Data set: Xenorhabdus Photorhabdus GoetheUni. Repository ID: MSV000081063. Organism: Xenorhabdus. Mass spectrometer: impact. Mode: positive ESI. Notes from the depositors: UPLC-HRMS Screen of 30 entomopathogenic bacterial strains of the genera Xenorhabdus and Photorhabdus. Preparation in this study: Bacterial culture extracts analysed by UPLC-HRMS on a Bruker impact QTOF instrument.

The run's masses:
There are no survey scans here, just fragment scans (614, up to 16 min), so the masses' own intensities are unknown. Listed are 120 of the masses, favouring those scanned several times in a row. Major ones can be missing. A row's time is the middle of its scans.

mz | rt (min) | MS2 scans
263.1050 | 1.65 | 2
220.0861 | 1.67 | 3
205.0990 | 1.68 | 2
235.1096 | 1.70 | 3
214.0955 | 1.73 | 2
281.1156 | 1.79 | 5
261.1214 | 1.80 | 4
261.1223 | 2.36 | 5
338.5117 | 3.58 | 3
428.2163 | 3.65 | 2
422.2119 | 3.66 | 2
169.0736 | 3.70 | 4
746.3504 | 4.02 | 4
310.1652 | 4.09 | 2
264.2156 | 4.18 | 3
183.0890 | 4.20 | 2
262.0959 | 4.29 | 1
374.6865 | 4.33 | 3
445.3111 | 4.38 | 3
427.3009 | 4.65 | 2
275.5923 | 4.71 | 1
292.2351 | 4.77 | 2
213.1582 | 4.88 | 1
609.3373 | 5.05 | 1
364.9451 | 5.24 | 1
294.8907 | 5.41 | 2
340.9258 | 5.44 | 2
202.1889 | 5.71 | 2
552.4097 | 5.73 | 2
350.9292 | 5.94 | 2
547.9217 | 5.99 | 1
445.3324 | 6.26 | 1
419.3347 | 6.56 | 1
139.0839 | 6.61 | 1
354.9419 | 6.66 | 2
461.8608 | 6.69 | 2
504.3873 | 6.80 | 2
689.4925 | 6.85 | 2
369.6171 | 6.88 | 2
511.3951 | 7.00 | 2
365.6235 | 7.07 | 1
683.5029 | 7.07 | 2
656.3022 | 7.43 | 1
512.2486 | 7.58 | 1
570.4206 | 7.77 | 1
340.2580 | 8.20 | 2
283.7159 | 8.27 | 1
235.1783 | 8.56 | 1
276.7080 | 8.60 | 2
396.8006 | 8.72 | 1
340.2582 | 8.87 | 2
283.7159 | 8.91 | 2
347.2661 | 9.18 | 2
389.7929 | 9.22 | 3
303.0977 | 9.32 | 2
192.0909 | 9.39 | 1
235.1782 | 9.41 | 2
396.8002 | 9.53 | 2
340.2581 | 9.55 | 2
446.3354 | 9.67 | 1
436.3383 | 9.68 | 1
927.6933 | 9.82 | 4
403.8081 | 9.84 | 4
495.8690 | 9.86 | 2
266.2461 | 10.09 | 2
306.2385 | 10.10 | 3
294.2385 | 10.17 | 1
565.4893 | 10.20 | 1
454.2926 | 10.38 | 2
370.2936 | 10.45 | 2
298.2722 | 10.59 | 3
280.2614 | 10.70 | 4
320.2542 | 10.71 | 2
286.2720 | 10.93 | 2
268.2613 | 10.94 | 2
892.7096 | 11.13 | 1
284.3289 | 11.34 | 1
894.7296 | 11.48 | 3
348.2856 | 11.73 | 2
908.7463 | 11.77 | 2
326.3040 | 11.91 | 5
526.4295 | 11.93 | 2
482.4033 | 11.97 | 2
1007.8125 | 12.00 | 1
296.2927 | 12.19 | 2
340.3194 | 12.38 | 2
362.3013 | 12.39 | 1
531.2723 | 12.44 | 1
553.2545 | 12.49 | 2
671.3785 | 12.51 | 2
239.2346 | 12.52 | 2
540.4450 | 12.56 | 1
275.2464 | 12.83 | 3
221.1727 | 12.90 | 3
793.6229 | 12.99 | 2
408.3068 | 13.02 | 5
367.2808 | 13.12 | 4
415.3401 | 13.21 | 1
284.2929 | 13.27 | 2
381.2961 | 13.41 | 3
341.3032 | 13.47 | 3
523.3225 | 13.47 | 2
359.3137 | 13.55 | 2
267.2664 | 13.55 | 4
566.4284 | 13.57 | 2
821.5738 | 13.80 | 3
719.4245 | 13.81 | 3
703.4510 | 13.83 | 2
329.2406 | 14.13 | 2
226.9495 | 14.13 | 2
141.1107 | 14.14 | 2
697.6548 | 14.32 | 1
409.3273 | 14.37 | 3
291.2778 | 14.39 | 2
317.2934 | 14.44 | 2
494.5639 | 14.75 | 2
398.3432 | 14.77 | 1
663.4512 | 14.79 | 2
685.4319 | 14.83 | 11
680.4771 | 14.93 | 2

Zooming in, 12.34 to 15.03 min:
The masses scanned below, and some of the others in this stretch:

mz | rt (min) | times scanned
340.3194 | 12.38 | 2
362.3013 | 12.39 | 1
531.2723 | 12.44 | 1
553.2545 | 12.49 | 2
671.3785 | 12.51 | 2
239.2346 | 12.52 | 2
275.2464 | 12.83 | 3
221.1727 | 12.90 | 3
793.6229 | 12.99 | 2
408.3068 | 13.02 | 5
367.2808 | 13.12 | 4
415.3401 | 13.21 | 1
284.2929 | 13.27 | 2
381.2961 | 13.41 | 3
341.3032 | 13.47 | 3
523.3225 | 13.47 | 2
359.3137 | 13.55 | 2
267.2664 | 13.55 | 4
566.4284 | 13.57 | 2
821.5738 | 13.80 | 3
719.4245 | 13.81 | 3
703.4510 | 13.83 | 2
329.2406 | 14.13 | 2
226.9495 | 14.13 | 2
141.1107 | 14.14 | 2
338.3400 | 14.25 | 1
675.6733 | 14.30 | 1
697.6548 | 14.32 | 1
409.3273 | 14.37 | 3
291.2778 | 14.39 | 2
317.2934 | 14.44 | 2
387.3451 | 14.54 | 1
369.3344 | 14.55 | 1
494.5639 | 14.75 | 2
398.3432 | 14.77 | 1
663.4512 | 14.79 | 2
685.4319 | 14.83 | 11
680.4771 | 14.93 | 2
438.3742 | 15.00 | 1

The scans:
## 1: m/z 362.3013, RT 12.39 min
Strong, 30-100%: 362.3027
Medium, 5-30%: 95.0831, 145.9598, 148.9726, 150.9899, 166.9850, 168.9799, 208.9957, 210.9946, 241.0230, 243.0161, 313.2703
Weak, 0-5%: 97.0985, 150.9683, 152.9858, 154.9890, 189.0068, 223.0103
Composition C21H41NNaO2+; not identified further. Another ion of the same compound would help confirm this.

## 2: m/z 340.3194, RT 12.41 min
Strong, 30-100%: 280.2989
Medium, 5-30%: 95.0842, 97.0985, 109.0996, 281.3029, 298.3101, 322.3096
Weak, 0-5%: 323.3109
Likely formula C21H41NO2 ([M+H]+, ion C21H42NO2+). Estimated probability 0.94.
Peak assignments: 95.0842 C7H11+ | 97.0985 C7H13+ | 109.0996 C8H13+ | 280.2989 C19H38N+ | 298.3101 C19H40NO+ | 322.3096 C21H40NO+

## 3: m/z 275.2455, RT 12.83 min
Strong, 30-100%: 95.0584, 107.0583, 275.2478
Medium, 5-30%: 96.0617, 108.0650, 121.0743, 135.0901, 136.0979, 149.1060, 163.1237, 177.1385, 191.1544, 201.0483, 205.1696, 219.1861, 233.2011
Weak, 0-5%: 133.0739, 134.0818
Formula candidates: C18H31N2+ 0.32.

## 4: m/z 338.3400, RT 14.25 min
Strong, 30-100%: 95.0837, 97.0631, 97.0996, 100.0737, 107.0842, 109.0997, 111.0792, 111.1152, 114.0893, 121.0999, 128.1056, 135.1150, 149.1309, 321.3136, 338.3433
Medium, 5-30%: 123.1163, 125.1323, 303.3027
Level 3: C22H43NO | [M+H]+ | FA 22:1 amide or isomer. Compound class: fatty acid amide.
Peak assignments: 95.0837 C7H11+ | 97.0996 C7H13+ | 100.0737 C5H10NO+ | 107.0842 C8H11+ | 109.0997 C8H13+ | 111.1152 C8H15+ | 114.0893 C6H12NO+ | 121.0999 C9H13+ | 123.1163 C9H15+ | 128.1056 C7H14NO+ | 135.1150 C10H15+ | 149.1309 C11H17+ | 303.3027 C22H39+ | 321.3136 C22H41O+

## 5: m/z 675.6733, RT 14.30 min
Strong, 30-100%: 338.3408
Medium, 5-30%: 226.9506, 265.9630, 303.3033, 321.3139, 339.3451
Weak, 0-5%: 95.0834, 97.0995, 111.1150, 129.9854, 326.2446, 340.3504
Appears at about the same time as scan 4, and the two masses fit one molecule, C22H43NO, as [M+H]+ there and [2M+H]+ here. The ion is then C44H87N2O2+.
Peak assignments: 95.0834 C7H11+ | 97.0995 C7H13+ | 111.1150 C8H15+ | 303.3033 C22H39+ | 321.3139 C22H41O+ | 338.3408 C22H44NO+

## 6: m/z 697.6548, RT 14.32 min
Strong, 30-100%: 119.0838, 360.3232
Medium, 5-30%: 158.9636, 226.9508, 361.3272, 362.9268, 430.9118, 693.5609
Comes out with scan 4, and together they fit one molecule, C22H43NO, as [M+H]+ there and [2M+Na]+ here. That would make the ion C44H86N2NaO2+.

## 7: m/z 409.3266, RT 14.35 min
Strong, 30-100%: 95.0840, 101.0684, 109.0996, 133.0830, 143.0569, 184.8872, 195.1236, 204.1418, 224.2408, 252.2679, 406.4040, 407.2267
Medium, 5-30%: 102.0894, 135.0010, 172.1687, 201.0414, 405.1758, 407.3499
Small ions: 101.0684 C4H9N2O+.

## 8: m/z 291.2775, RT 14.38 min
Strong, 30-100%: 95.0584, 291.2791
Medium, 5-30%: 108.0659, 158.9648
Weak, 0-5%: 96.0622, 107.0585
Formula candidates: C19H35N2+ 0.83. Top candidate: [M+H]+ of C19H34N2. Under C19H35N2+: assigned product ions: 107.0585 C6H7N2+, 95.0584 C5H7N2+.

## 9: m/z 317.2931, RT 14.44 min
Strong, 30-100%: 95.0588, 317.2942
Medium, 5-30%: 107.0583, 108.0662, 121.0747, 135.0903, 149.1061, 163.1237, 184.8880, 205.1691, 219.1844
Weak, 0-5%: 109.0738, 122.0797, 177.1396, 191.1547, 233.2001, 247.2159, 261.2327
Ion formula probably C21H37N2+. Estimated probability 0.56.
Peak assignments: 95.0588 C5H7N2+ | 107.0583 C6H7N2+ | 109.0738 C6H9N2+ | 121.0747 C7H9N2+ | 135.0903 C8H11N2+ | 149.1061 C9H13N2+ | 205.1691 C13H21N2+ | 219.1844 C14H23N2+ | 233.2001 C15H25N2+ | 247.2159 C16H27N2+ | 261.2327 C17H29N2+ | 317.2942 precursor

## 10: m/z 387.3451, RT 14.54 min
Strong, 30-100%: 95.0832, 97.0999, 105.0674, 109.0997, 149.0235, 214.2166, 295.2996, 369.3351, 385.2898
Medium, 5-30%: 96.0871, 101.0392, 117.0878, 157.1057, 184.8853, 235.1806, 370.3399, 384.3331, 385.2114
Ion formula probably C23H47O4+.

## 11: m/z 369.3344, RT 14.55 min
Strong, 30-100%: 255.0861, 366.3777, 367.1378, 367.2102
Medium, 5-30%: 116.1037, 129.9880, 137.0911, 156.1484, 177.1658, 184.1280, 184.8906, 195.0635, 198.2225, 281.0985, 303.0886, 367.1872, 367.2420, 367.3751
Ion formula probably C23H45O3+. Another ion of the same compound would help confirm this. Much of the strong signal is not assigned to this ion.

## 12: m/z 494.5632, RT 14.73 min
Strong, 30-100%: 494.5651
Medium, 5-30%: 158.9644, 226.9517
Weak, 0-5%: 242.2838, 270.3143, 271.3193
Ion formula probably C34H72N+. A better scan would help confirm this.

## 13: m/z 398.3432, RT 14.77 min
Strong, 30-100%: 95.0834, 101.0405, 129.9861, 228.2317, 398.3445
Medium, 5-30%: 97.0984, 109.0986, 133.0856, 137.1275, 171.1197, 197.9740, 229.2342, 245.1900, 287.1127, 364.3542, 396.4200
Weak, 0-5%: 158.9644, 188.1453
Formula candidates: C24H48NOS+ 0.22. Mass differences fit H2S to 364.3542.

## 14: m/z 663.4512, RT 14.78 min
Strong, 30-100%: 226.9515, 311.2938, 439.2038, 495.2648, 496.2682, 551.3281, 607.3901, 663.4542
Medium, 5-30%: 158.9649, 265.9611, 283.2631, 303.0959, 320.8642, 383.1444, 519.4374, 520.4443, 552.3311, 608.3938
Tentative: Tris(2,4-di-tert-butylphenyl)phosphate (C42H63O4P, [M+H]+), c1(OP(=O)(Oc2ccc(C(C)(C)C)cc2C(C)(C)C)Oc2ccc(C(C)(C)C)cc2C(C)(C)C)ccc(C(C)(C)C)cc1C(C)(C)C, or a close isomer. Compound class: Organic acids and derivatives / Organic phosphoric acids and derivatives.
Peak assignments: 439.2038 C26H32O4P+ | 495.2648 C30H40O4P+ | 551.3281 C34H48O4P+ | 607.3901 C38H56O4P+ | 663.4542 precursor

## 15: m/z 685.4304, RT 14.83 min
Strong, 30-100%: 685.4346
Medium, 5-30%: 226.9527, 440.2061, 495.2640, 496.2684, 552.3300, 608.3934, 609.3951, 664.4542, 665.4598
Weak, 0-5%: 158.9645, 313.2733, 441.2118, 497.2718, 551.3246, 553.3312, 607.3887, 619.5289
Appears at about the same time as scan 14, and the two masses fit one molecule, C42H63O4P, as [M+H]+ there and [M+Na]+ here. That would make the ion C42H63NaO4P+.

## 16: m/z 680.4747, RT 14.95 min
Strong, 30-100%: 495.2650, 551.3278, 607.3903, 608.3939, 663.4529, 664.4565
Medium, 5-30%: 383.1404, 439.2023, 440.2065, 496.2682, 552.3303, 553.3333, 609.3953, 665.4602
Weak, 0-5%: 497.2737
[M+NH4]+ of C42H63O4P, probably Tris(2,4-di-tert-butylphenyl)phosphate, CC(C)(C)c1ccc(OP(=O)(Oc2ccc(C(C)(C)C)cc2C(C)(C)C)Oc2ccc(C(C)(C)C)cc2C(C)(C)C)c(C(C)(C)C)c1. Estimated probability 0.80.
Candidates for C42H63O4P [M+NH4]+, with the chance of each: Tris(2,4-di-tert-butylphenyl)phosphate, CC(C)(C)c1ccc(OP(=O)(Oc2ccc(C(C)(C)C)cc2C(C)(C)C)Oc2ccc(C(C)(C)C)cc2C(C)(C)C)c(C(C)(C)C)c1: 0.80 | not listed: 0.20
Peak assignments: 383.1404 C22H24O4P+ | 439.2023 C26H32O4P+ | 495.2650 C30H40O4P+ | 551.3278 C34H48O4P+ | 607.3903 C38H56O4P+ | 663.4529 C42H64O4P+

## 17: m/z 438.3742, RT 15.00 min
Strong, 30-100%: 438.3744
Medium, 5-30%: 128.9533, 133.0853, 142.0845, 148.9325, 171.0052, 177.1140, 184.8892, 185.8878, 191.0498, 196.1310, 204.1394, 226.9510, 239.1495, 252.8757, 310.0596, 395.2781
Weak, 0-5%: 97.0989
Small ions: 97.0989 C7H13+.

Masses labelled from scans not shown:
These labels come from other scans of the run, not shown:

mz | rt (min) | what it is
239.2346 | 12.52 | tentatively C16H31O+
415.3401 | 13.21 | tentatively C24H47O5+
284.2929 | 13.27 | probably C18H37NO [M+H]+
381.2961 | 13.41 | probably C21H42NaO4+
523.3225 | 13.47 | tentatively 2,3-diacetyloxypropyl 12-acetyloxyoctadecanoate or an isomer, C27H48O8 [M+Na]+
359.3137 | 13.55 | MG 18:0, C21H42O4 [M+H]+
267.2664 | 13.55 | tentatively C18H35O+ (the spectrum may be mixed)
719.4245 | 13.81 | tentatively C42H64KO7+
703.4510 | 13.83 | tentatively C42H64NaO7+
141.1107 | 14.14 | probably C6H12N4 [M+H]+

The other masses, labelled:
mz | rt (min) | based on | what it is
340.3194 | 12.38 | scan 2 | probably C21H41NO2 [M+H]+
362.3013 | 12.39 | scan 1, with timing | probably [M+Na]+ of the molecule that gives 340.3194 (C21H41NO2)
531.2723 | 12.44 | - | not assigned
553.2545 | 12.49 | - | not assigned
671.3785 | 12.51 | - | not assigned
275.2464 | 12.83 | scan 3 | not assigned
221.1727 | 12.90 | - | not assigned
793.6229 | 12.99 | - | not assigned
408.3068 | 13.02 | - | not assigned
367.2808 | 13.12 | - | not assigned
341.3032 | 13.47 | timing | probably [M+H-H2O]+ of the molecule that gives 359.3137 (MG 18:0)
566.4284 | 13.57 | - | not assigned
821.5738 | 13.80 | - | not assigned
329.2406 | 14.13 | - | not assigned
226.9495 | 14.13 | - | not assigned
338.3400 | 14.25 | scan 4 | tentatively FA 22:1 amide or an isomer, C22H43NO [M+H]+, usually a lab contaminant
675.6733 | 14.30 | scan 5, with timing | probably [2M+H]+ of the molecule that gives 338.3400 (tentatively FA 22:1 amide or an isomer), usually a lab contaminant
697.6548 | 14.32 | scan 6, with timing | probably [2M+Na]+ of the molecule that gives 338.3400 (tentatively FA 22:1 amide or an isomer), usually a lab contaminant
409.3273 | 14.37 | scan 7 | not assigned
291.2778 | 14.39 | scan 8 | not assigned
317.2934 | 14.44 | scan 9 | tentatively C21H37N2+
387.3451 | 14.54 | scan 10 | tentatively C23H47O4+
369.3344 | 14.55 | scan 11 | tentatively C23H45O3+ (the spectrum may be mixed)
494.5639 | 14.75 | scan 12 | tentatively C34H72N+
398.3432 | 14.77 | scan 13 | not assigned
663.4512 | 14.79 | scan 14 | tentatively Tris(2,4-di-tert-butylphenyl)phosphate or an isomer, C42H63O4P [M+H]+, usually a lab contaminant
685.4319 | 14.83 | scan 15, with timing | probably [M+Na]+ of the molecule that gives 663.4512 (tentatively Tris(2,4-di-tert-butylphenyl)phosphate or an isomer), usually a lab contaminant
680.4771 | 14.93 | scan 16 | likely Tris(2,4-di-tert-butylphenyl)phosphate, C42H63O4P [M+NH4]+, usually a lab contaminant
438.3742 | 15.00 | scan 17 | not assigned

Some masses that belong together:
- At 12.38 min, 2 masses probably come from one molecule, C21H41NO2: 340.3194 [M+H]+ and 362.3013 [M+Na]+.
- At 13.55 min, 2 masses probably come from one molecule, MG 18:0 (C21H42O4): 359.3137 [M+H]+ and 341.3032 [M+H-H2O]+.
- At 14.25 min, 3 masses probably come from one molecule, tentatively FA 22:1 amide or an isomer (C22H43NO), usually a lab contaminant: 338.3400 [M+H]+, 675.6733 [2M+H]+ and 697.6548 [2M+Na]+.
- At 14.79 min, 2 masses probably come from one molecule, tentatively Tris(2,4-di-tert-butylphenyl)phosphate or an isomer (C42H63O4P), usually a lab contaminant: 663.4512 [M+H]+ and 685.4319 [M+Na]+.